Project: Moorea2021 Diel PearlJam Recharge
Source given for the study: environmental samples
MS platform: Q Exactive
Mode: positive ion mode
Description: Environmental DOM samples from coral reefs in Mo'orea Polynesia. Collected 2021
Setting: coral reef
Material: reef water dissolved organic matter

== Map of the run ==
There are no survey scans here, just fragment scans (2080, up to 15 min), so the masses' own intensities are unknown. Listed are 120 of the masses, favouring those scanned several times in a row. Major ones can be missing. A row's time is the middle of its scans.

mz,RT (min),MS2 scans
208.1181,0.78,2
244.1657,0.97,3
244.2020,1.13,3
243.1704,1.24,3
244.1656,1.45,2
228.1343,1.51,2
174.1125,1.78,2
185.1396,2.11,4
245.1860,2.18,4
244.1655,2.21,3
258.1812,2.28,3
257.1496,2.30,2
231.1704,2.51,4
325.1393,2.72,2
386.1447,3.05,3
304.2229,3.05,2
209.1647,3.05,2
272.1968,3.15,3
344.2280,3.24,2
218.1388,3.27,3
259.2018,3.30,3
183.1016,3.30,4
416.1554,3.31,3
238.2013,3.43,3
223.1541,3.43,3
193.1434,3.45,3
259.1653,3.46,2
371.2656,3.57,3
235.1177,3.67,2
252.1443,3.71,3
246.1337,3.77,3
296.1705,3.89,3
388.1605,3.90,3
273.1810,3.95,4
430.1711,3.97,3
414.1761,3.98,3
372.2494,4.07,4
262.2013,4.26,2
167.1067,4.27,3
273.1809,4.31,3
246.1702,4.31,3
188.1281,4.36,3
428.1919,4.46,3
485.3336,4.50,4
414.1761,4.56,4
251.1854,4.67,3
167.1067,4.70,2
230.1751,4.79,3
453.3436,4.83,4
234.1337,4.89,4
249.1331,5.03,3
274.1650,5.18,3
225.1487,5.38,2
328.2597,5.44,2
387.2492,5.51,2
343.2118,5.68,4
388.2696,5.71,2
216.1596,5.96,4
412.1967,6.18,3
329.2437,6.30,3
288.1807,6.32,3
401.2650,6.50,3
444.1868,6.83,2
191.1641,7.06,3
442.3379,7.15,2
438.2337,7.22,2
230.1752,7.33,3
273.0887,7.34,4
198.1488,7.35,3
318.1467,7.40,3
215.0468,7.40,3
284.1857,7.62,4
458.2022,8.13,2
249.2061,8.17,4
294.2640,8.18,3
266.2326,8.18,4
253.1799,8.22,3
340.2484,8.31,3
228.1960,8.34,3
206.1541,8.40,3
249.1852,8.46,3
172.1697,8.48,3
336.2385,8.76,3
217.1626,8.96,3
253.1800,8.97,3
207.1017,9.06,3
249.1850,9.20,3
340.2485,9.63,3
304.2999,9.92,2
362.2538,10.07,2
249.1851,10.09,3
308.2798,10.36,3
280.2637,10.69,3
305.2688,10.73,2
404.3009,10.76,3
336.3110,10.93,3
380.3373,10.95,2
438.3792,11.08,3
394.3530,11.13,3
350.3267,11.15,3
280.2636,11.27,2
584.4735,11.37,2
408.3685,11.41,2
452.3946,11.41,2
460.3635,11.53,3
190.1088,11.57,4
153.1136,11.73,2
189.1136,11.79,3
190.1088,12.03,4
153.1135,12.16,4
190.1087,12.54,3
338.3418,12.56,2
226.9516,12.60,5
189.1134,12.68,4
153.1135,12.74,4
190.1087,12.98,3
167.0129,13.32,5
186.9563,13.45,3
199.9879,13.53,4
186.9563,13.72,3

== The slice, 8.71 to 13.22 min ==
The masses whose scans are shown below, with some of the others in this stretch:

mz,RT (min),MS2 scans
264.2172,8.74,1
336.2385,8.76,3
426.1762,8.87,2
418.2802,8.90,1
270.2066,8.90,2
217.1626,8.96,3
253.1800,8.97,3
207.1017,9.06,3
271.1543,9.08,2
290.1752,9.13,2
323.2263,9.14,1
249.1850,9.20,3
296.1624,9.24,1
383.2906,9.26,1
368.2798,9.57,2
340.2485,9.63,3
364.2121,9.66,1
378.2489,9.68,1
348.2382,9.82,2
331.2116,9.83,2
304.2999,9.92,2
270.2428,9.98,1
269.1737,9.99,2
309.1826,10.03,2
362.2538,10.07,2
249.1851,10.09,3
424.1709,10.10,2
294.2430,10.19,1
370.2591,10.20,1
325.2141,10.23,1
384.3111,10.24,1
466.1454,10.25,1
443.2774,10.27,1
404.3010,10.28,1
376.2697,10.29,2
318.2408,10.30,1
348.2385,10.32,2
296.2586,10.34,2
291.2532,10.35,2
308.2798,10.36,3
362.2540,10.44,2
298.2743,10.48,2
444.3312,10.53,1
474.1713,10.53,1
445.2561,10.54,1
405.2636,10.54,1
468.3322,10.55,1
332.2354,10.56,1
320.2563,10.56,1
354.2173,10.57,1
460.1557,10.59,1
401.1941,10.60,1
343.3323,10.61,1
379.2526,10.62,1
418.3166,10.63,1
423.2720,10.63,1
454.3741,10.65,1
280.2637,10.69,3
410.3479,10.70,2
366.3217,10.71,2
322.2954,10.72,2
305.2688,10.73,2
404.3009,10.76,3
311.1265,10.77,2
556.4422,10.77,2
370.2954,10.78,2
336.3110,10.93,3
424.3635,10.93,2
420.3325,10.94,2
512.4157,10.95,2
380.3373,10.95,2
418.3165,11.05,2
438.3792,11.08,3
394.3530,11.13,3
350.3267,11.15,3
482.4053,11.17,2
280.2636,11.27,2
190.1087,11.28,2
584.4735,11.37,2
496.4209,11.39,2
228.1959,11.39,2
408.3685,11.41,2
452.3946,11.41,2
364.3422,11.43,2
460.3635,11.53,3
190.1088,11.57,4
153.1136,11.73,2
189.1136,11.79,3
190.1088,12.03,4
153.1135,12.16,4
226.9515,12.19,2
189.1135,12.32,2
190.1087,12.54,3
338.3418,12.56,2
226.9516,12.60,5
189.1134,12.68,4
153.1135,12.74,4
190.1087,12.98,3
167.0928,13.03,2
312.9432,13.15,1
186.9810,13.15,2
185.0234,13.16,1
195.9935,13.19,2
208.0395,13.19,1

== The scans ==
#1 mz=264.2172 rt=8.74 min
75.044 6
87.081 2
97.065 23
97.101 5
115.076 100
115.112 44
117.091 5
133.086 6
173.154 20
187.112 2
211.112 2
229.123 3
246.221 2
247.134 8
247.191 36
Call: Likely formula C13H26O4 ([M+NH4]+, ion C13H30NO4+).
Fragment ions:
  247.191 = C13H27O4+
  173.154 = C10H21O2+
  133.086 = C6H13O3+
  117.091 = C6H13O2+
  115.112 = C7H15O+
  115.076 = C6H11O2+
  97.101 = C7H13+
  97.065 = C6H9O+
  75.044 = C3H7O2+

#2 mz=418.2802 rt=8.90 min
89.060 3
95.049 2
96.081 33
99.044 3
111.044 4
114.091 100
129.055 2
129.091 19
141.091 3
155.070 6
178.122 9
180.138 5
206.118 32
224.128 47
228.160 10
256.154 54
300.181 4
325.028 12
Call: Likely formula C21H39NO7 ([M+H]+, ion C21H40NO7+).
Fragment ions:
  256.154 = C13H22NO4+
  228.160 = C12H22NO3+
  224.128 = C12H18NO3+
  206.118 = C12H16NO2+
  180.138 = C11H18NO+
  178.122 = C11H16NO+
  155.070 = C8H11O3+
  129.091 = C7H13O2+
  114.091 = C6H12NO+
  96.081 = C6H10N+

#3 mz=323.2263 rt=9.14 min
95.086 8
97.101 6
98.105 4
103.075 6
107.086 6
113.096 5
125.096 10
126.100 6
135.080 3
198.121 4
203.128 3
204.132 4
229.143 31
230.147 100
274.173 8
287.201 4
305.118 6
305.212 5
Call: Fragments with one fitting formula: 113.096 C7H13O+, 107.086 C8H11+, 103.075 C5H11O2+, 97.101 C7H13+, 95.086 C7H11+. No confident formula. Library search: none.

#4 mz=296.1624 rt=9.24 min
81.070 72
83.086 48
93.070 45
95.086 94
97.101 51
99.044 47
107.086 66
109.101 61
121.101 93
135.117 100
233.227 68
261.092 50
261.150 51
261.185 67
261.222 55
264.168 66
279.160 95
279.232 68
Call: Likely formula C14H27NO3 ([M+K]+, ion C14H27KNO3+). Another ion of the same compound would help confirm this.
Fragment ions:
  135.117 = C10H15+
  121.101 = C9H13+
  109.101 = C8H13+
  107.086 = C8H11+
  99.044 = C5H7O2+
  97.101 = C7H13+
  95.086 = C7H11+
  93.070 = C7H9+
  83.086 = C6H11+
  81.070 = C6H9+

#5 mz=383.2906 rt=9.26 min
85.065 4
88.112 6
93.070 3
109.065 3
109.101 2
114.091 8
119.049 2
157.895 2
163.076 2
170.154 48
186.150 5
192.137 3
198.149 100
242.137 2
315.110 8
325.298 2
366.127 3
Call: Likely formula C21H38N2O4 ([M+H]+, ion C21H39N2O4+).
Fragment ions:
  198.149 = C11H20NO2+
  186.150 = C10H20NO2+
  170.154 = C10H20NO+
  114.091 = C6H12NO+
  88.112 = C5H14N+
  85.065 = C5H9O+

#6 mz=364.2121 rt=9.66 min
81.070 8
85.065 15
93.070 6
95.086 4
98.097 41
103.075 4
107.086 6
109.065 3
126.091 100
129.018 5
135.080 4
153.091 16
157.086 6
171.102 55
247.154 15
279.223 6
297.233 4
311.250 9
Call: Ion formula C20H30NO5+; adduct and structure open.
Fragment ions:
  247.154 = C12H23O5+
  171.102 = C9H15O3+
  157.086 = C8H13O3+
  153.091 = C9H13O2+
  135.080 = C9H11O+
  129.018 = C5H5O4+
  107.086 = C8H11+
  103.075 = C5H11O2+
  93.070 = C7H9+
  85.065 = C5H9O+
  81.070 = C6H9+

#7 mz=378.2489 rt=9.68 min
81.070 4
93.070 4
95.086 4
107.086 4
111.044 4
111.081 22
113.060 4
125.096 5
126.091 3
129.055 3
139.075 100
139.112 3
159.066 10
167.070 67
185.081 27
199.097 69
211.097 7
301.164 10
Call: Likely formula C18H32O7 ([M+NH4]+, ion C18H36NO7+).
Fragment ions:
  301.164 = C15H25O6+
  199.097 = C10H15O4+
  185.081 = C9H13O4+
  167.070 = C9H11O3+
  159.066 = C7H11O4+
  139.075 = C8H11O2+
  125.096 = C8H13O+
  113.060 = C6H9O2+
  111.081 = C7H11O+
  93.070 = C7H9+

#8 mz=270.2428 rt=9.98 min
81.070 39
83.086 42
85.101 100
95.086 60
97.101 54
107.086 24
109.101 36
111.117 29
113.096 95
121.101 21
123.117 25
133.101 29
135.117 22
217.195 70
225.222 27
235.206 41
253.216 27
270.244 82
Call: Ion formula C16H32NO2+; adduct and structure open.
Fragment ions:
  270.244 = C16H32NO2+ precursor
  253.216 = C16H29O2+
  235.206 = C16H27O+
  225.222 = C15H29O+
  217.195 = C16H25+
  135.117 = C10H15+
  133.101 = C10H13+
  123.117 = C9H15+
  121.101 = C9H13+
  113.096 = C7H13O+
  111.117 = C8H15+
  109.101 = C8H13+
  107.086 = C8H11+
  97.101 = C7H13+
  95.086 = C7H11+
  85.101 = C6H13+
  83.086 = C6H11+
  81.070 = C6H9+

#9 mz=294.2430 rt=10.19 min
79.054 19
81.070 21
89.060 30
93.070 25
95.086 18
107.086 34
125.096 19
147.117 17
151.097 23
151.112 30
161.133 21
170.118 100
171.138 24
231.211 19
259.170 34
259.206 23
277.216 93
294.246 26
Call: Tentatively the lipid FA 18:3;O amide (C18H31NO2, [M+H]+).
Fragment ions:
  294.246 = C18H32NO2+ precursor
  277.216 = C18H29O2+
  259.206 = C18H27O+
  231.211 = C17H27+
  171.138 = C10H19O2+
  170.118 = C9H16NO2+
  161.133 = C12H17+
  151.112 = C10H15O+
  147.117 = C11H15+
  125.096 = C8H13O+
  107.086 = C8H11+
  95.086 = C7H11+
  93.070 = C7H9+
  81.070 = C6H9+
  79.054 = C6H7+

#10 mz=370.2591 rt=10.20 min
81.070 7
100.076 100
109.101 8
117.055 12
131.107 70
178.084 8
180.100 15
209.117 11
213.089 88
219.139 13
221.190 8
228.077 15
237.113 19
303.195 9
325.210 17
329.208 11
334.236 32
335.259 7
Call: Tentative composition C20H36NO5+.
Fragment ions:
  303.195 = C19H27O3+
  221.190 = C15H25O+
  209.117 = C12H17O3+
  131.107 = C7H15O2+
  117.055 = C5H9O3+
  109.101 = C8H13+
  81.070 = C6H9+

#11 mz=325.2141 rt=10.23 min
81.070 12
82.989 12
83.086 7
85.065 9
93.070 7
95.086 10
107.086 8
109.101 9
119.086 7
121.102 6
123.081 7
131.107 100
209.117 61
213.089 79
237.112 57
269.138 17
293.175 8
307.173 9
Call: Tentative composition C15H34O5P+. This scan alone may not settle the call.
Fragment ions:
  213.089 = C7H18O5P+
  131.107 = C7H15O2+
  123.081 = C8H11O+
  121.102 = C9H13+
  119.086 = C9H11+
  109.101 = C8H13+
  107.086 = C8H11+
  95.086 = C7H11+
  93.070 = C7H9+
  85.065 = C5H9O+
  83.086 = C6H11+
  82.989 = H4O3P+
  81.070 = C6H9+

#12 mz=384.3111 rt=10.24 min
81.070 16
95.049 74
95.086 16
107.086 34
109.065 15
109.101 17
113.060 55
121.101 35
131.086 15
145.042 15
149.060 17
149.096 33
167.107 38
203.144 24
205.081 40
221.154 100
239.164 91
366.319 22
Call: Ranked ion formulas (unconfirmed): C22H42NO4+, score 0.63. Top candidate: [M+H]+ of C22H41NO4. Under C22H42NO4+: fragment formulas: 239.164 C14H23O3+, 203.144 C14H19O+, 167.107 C10H15O2+, 149.096 C10H13O+, 149.060 C9H9O2+, 131.086 C10H11+, 121.101 C9H13+, 113.060 C6H9O2+, 109.101 C8H13+, 109.065 C7H9O+, 107.086 C8H11+, 95.086 C7H11+, 95.049 C6H7O+, 81.070 C6H9+. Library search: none.

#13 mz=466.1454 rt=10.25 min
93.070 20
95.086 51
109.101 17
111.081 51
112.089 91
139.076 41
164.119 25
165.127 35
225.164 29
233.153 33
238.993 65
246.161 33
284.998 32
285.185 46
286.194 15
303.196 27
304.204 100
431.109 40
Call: Mass differences fit H2O + NH3 to 431.109. Fragments with one fitting formula: 165.127 C11H17O+, 139.076 C8H11O2+, 111.081 C7H11O+, 109.101 C8H13+, 95.086 C7H11+, 93.070 C7H9+. No confident formula. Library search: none.

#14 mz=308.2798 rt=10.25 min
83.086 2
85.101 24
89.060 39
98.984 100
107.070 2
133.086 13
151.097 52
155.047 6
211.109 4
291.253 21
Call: Likely formula C16H34O4 ([M+NH4]+, ion C16H38NO4+).
Ranked candidates for C16H34O4 [M+NH4]+:
  18% 2-[2-(2-decoxyethoxy)ethoxy]ethanol, CCCCCCCCCCOCCOCCOCCO
  8% 2-[2-[2-(8-methylnonoxy)ethoxy]ethoxy]ethanol, CC(C)CCCCCCCOCCOCCOCCO
  4% 2-[2-[2-(2-methylnonoxy)ethoxy]ethoxy]ethanol, CCCCCCCC(C)COCCOCCOCCO
  3% 2-[2-[2-(3-methylnonoxy)ethoxy]ethoxy]ethanol, CCCCCCC(C)CCOCCOCCOCCO
  67% something else
Fragment ions:
  291.253 = C16H35O4+
  151.097 = C6H15O4+
  85.101 = C6H13+

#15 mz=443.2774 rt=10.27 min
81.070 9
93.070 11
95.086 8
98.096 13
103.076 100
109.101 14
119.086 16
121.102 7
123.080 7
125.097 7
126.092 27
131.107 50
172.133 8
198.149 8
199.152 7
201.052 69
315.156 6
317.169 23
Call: Tentative composition C25H40NaO5+. Another ion of the same compound would help confirm this.
Fragment ions:
  315.156 = C17H24NaO4+
  201.052 = C10H10NaO3+
  131.107 = C7H15O2+
  125.097 = C8H13O+
  123.080 = C8H11O+
  121.102 = C9H13+
  119.086 = C9H11+
  109.101 = C8H13+
  103.076 = C5H11O2+
  95.086 = C7H11+
  93.070 = C7H9+
  81.070 = C6H9+

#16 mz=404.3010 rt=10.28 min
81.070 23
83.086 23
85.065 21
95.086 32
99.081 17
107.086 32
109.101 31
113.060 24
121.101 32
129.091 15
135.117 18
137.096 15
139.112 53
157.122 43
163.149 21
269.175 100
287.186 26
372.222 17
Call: Tentative composition C21H42NO6+. This scan alone may not settle the call.
Fragment ions:
  287.186 = C15H27O5+
  163.149 = C12H19+
  157.122 = C9H17O2+
  139.112 = C9H15O+
  137.096 = C9H13O+
  135.117 = C10H15+
  129.091 = C7H13O2+
  121.101 = C9H13+
  113.060 = C6H9O2+
  109.101 = C8H13+
  107.086 = C8H11+
  99.081 = C6H11O+
  95.086 = C7H11+
  85.065 = C5H9O+
  83.086 = C6H11+
  81.070 = C6H9+

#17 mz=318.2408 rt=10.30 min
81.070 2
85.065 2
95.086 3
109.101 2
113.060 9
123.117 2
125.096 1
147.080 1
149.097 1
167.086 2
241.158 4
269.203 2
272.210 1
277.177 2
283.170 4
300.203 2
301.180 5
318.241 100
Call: Ion formula C18H33NNaO2+; adduct and structure open. Another ion of the same compound would help confirm this.
Fragment ions:
  318.241 = C18H33NNaO2+ precursor
  149.097 = C10H13O+
  147.080 = C10H11O+
  125.096 = C8H13O+
  123.117 = C9H15+
  113.060 = C6H9O2+
  109.101 = C8H13+
  95.086 = C7H11+
  85.065 = C5H9O+
  81.070 = C6H9+

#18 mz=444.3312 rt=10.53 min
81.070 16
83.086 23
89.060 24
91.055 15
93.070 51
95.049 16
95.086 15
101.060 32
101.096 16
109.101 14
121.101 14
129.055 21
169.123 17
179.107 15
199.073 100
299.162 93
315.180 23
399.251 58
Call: Ion formula C24H46NO6+; adduct and structure open.
Fragment ions:
  315.180 = C16H27O6+
  179.107 = C11H15O2+
  169.123 = C10H17O2+
  129.055 = C6H9O3+
  121.101 = C9H13+
  109.101 = C8H13+
  101.096 = C6H13O+
  101.060 = C5H9O2+
  95.086 = C7H11+
  95.049 = C6H7O+
  93.070 = C7H9+
  91.055 = C7H7+
  83.086 = C6H11+
  81.070 = C6H9+

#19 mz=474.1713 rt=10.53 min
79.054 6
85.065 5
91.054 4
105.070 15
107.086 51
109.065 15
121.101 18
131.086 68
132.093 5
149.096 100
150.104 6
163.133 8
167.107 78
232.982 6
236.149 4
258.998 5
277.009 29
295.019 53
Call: Fragments with one fitting formula: 167.107 C10H15O2+, 163.133 C8H19O3+, 149.096 C10H13O+, 131.086 C10H11+, 121.101 C9H13+, 109.065 C7H9O+, 107.086 C8H11+, 105.070 C8H9+, 79.054 C6H7+. No confident formula. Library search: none.

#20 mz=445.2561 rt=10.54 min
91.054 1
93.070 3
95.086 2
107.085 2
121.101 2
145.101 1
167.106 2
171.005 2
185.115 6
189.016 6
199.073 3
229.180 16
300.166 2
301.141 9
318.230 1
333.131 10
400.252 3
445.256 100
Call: Likely formula C24H38O6 ([M+Na]+, ion C24H38NaO6+).
Fragment ions:
  445.256 = C24H38NaO6+ precursor
  333.131 = C16H22NaO6+
  301.141 = C16H22NaO4+
  229.180 = C13H25O3+
  199.073 = C11H12NaO2+
  189.016 = C8H6NaO4+
  185.115 = C8H18NaO3+
  145.101 = C11H13+
  121.101 = C9H13+
  107.085 = C8H11+
  95.086 = C7H11+
  93.070 = C7H9+
  91.054 = C7H7+

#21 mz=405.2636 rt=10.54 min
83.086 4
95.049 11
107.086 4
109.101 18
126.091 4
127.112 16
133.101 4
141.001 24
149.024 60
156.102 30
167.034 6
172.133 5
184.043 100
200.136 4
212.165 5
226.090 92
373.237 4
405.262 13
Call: Likely formula C24H36O5 ([M+H]+, ion C24H37O5+). Much of the strong signal is not assigned to this ion.

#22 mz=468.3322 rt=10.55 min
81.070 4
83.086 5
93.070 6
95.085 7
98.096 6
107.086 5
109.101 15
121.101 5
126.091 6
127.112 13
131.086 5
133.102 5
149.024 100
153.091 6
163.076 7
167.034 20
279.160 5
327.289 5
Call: Tentative composition C26H46NO6+.
Fragment ions:
  327.289 = C20H39O3+
  279.160 = C16H23O4+
  167.034 = C8H7O4+
  163.076 = C10H11O2+
  153.091 = C9H13O2+
  149.024 = C8H5O3+
  133.102 = C10H13+
  131.086 = C10H11+
  127.112 = C8H15O+
  121.101 = C9H13+
  109.101 = C8H13+
  107.086 = C8H11+
  95.085 = C7H11+
  93.070 = C7H9+
  83.086 = C6H11+
  81.070 = C6H9+

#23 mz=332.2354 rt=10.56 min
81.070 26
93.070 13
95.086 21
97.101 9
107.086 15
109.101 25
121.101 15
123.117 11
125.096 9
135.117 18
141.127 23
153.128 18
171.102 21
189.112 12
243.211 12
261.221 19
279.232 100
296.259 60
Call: Mass differences fit HCl to 296.259. Fragments with one fitting formula: 153.128 C10H17O+, 141.127 C9H17O+, 135.117 C10H15+, 125.096 C8H13O+, 123.117 C9H15+, 121.101 C9H13+, 109.101 C8H13+, 107.086 C8H11+, 97.101 C7H13+, 95.086 C7H11+, 93.070 C7H9+, 81.070 C6H9+. No confident formula. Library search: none.

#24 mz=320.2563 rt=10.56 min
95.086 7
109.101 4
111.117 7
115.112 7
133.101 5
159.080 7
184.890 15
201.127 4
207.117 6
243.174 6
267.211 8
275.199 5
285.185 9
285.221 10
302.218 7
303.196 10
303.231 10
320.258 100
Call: Ion formula C18H35NNaO2+; adduct and structure open. Another ion of the same compound would help confirm this.

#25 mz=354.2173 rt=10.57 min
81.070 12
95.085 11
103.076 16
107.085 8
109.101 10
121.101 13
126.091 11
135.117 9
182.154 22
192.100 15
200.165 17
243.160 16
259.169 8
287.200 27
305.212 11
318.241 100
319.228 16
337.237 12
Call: Mass differences fit HCl to 318.241. Fragments with one fitting formula: 135.117 C10H15+, 126.091 C7H12NO+, 121.101 C9H13+, 109.101 C8H13+, 107.085 C8H11+, 103.076 C5H11O2+, 95.085 C7H11+, 81.070 C6H9+. No confident formula. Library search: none.

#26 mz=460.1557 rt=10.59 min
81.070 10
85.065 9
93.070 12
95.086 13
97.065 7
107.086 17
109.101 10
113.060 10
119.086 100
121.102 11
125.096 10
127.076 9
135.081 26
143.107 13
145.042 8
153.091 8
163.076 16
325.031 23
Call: Fragments with one fitting formula: 153.091 C9H13O2+, 143.107 C8H15O2+, 135.081 C9H11O+, 127.076 C7H11O2+, 125.096 C8H13O+, 121.102 C9H13+, 119.086 C9H11+, 113.060 C6H9O2+, 109.101 C8H13+, 107.086 C8H11+, 97.065 C6H9O+, 95.086 C7H11+, 93.070 C7H9+, 85.065 C5H9O+, 81.070 C6H9+. Ranked ion formulas (unconfirmed): C18H26N3O11+, score 0.24. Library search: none.

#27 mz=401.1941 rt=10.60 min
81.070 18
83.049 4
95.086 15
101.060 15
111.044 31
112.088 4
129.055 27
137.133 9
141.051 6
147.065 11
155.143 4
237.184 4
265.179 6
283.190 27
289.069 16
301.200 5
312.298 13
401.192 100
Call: Likely formula C21H30O6 ([M+Na]+, ion C21H30NaO6+).
Fragment ions:
  401.192 = C21H30NaO6+ precursor
  289.069 = C13H14NaO6+
  283.190 = C16H27O4+
  265.179 = C16H25O3+
  237.184 = C15H25O2+
  155.143 = C10H19O+
  147.065 = C6H11O4+
  137.133 = C10H17+
  129.055 = C6H9O3+
  111.044 = C6H7O2+
  101.060 = C5H9O2+
  95.086 = C7H11+
  83.049 = C5H7O+
  81.070 = C6H9+

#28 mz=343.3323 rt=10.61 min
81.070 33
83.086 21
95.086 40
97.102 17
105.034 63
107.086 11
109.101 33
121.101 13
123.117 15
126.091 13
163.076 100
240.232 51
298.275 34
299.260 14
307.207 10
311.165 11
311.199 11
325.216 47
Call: Mass differences fit C2H7N to 298.275. Fragments with one fitting formula: 126.091 C7H12NO+, 123.117 C9H15+, 121.101 C9H13+, 109.101 C8H13+, 107.086 C8H11+, 97.102 C7H13+, 95.086 C7H11+, 83.086 C6H11+, 81.070 C6H9+. Ranked ion formulas (unconfirmed): C20H43N2O2+, score 0.36. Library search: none.

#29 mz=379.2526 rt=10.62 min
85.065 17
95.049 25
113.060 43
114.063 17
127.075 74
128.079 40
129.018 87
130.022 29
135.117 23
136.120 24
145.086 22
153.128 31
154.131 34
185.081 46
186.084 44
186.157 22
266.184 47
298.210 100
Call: Tentative composition C18H36NO7+. The selected precursor is its M+1 isotope peak.

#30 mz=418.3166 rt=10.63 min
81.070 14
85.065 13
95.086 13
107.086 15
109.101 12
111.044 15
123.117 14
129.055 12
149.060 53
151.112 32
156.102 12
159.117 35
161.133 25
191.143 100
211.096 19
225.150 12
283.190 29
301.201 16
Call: Tentative composition C22H44NO6+. Another ion of the same compound would help confirm this.
Fragment ions:
  301.201 = C16H29O5+
  211.096 = C11H15O4+
  191.143 = C13H19O+
  161.133 = C12H17+
  159.117 = C12H15+
  156.102 = C8H14NO2+
  151.112 = C10H15O+
  149.060 = C9H9O2+
  129.055 = C6H9O3+
  123.117 = C9H15+
  111.044 = C6H7O2+
  109.101 = C8H13+
  107.086 = C8H11+
  95.086 = C7H11+
  85.065 = C5H9O+
  81.070 = C6H9+

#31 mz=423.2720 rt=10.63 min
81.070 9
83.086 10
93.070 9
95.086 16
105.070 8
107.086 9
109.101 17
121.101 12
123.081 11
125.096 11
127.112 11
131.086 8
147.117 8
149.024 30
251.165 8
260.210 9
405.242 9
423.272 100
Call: Tentative composition C22H40NaO6+. Another ion of the same compound would help confirm this.
Fragment ions:
  423.272 = C22H40NaO6+ precursor
  251.165 = C15H23O3+
  149.024 = C8H5O3+
  147.117 = C11H15+
  131.086 = C10H11+
  127.112 = C8H15O+
  125.096 = C8H13O+
  123.081 = C8H11O+
  121.101 = C9H13+
  109.101 = C8H13+
  107.086 = C8H11+
  105.070 = C8H9+
  95.086 = C7H11+
  93.070 = C7H9+
  83.086 = C6H11+
  81.070 = C6H9+

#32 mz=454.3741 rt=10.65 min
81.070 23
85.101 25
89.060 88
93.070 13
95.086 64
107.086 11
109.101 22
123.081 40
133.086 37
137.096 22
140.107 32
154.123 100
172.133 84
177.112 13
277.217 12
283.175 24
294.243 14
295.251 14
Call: Ion formula C23H52NO7+; adduct and structure open. This scan alone may not settle the call.
Fragment ions:
  283.175 = C12H27O7+
  177.112 = C8H17O4+
  172.133 = C9H18NO2+
  154.123 = C9H16NO+
  137.096 = C9H13O+
  133.086 = C6H13O3+
  123.081 = C8H11O+
  109.101 = C8H13+
  107.086 = C8H11+
  95.086 = C7H11+
  93.070 = C7H9+
  89.060 = C4H9O2+
  85.101 = C6H13+
  81.070 = C6H9+

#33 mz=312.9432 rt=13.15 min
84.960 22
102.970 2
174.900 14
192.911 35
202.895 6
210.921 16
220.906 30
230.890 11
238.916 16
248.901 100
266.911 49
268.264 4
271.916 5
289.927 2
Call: Reads as inorganic or metal-containing ion.

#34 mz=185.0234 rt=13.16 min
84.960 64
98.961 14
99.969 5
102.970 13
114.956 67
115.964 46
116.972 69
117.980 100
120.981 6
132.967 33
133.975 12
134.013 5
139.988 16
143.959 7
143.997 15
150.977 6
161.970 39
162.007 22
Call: Reads as inorganic or metal-containing ion.

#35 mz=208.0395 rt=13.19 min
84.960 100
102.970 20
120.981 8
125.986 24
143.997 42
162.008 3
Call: Likely calcium adduct ion: CaC7H10N3O2+.

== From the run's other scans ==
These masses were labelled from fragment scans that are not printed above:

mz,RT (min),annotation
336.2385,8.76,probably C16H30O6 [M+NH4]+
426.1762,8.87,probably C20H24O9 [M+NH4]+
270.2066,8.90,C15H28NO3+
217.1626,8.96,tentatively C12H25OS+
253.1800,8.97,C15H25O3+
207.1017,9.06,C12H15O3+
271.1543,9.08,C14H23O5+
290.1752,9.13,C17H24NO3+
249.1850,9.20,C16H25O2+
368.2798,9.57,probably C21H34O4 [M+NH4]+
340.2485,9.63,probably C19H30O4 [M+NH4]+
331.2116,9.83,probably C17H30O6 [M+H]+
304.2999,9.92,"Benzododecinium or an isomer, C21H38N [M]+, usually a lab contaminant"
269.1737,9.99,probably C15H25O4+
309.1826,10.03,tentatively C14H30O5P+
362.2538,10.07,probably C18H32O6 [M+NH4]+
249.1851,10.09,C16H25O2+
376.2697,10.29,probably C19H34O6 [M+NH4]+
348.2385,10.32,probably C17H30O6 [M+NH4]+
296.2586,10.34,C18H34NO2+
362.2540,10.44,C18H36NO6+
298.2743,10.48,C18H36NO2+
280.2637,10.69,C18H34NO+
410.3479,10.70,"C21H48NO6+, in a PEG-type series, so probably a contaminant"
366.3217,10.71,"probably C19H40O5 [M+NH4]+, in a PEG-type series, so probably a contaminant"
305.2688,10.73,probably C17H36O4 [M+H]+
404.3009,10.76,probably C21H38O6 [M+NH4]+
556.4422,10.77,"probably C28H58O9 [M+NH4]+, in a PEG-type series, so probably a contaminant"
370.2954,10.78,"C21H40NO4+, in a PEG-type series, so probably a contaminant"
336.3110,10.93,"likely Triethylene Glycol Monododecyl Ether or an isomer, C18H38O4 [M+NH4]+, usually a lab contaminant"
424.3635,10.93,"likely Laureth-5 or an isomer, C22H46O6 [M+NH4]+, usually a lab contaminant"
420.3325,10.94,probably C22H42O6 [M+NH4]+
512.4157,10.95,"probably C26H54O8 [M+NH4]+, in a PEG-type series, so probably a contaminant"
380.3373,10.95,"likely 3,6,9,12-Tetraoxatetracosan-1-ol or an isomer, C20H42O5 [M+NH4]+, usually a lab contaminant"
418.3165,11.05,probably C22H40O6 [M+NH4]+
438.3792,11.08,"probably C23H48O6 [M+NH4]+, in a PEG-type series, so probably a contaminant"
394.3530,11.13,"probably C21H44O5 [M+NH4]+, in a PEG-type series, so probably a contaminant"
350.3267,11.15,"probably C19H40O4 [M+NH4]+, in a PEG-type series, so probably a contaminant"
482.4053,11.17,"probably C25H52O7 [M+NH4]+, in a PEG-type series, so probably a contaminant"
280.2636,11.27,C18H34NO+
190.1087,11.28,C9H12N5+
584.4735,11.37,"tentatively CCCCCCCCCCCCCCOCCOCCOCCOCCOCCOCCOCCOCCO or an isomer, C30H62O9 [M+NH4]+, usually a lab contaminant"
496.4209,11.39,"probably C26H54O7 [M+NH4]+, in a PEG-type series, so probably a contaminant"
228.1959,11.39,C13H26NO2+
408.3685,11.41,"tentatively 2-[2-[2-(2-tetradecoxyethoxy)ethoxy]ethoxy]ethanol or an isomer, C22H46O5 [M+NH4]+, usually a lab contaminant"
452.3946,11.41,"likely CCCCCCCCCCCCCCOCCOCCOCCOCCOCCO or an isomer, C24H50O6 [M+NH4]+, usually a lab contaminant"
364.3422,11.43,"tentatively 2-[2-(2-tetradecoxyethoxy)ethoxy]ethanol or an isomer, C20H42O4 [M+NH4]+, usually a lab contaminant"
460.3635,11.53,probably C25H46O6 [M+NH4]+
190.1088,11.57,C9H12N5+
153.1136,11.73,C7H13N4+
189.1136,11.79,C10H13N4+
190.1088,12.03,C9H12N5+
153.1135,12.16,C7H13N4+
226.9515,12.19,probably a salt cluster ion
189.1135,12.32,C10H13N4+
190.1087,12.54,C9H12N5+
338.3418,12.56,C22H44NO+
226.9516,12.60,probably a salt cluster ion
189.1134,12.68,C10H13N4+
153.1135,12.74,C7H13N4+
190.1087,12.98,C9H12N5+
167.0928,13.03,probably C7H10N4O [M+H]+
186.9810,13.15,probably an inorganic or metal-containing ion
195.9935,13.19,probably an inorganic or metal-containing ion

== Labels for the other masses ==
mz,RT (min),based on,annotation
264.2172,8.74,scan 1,probably C13H26O4 [M+NH4]+
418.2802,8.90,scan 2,probably C21H39NO7 [M+H]+
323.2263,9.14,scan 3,unassigned
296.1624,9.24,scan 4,probably C14H27NO3 [M+K]+
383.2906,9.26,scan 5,probably C21H38N2O4 [M+H]+
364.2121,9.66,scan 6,C20H30NO5+
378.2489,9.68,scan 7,probably C18H32O7 [M+NH4]+
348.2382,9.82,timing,probably [M+NH4]+ of the molecule that gives 331.2116 (C17H30O6)
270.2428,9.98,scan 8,C16H32NO2+
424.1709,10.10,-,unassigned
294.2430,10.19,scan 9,"tentatively FA 18:3;O amide, C18H31NO2 [M+H]+"
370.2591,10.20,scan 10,tentatively C20H36NO5+
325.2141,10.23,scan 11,tentatively C15H34O5P+
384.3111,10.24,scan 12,unassigned
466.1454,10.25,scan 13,unassigned
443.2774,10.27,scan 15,tentatively C25H40NaO5+
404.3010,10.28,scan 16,tentatively C21H42NO6+
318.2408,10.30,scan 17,probably C18H33NNaO2+
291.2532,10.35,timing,"probably [M+H]+ of the molecule that gives 308.2798 (C16H34O4), in a PEG-type series, so probably a contaminant"
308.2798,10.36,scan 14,"probably C16H34O4 [M+NH4]+, in a PEG-type series, so probably a contaminant"
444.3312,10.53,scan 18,C24H46NO6+
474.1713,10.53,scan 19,unassigned
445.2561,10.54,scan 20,probably C24H38O6 [M+Na]+
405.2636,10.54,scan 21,probably C24H36O5 [M+H]+ (the spectrum may be mixed)
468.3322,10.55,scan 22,tentatively C26H46NO6+
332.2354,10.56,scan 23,unassigned
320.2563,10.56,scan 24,probably C18H35NNaO2+
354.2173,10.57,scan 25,unassigned
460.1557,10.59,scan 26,unassigned
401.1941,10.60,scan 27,probably C21H30O6 [M+Na]+
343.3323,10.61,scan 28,unassigned
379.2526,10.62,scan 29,perhaps an isotope peak of C18H36NO7+
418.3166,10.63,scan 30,tentatively C22H44NO6+
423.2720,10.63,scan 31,tentatively C22H40NaO6+
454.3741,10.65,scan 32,"probably C23H52NO7+, in a PEG-type series, so probably a contaminant"
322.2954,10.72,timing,probably [M+NH4]+ of the molecule that gives 305.2688 (C17H36O4)
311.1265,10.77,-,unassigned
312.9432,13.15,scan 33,probably an inorganic or metal-containing ion
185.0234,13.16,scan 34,probably an inorganic or metal-containing ion
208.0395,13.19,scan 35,probably a calcium adduct ion

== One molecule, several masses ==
- At 9.83 min, 2 masses probably come from one molecule, C17H30O6: 331.2116 [M+H]+ and 348.2382 [M+NH4]+.
- At 10.36 min, 2 masses probably come from one molecule, C16H34O4, in a PEG-type series, so probably a contaminant: 308.2798 [M+NH4]+ and 291.2532 [M+H]+.
- At 10.73 min, 2 masses probably come from one molecule, C17H36O4: 305.2688 [M+H]+ and 322.2954 [M+NH4]+.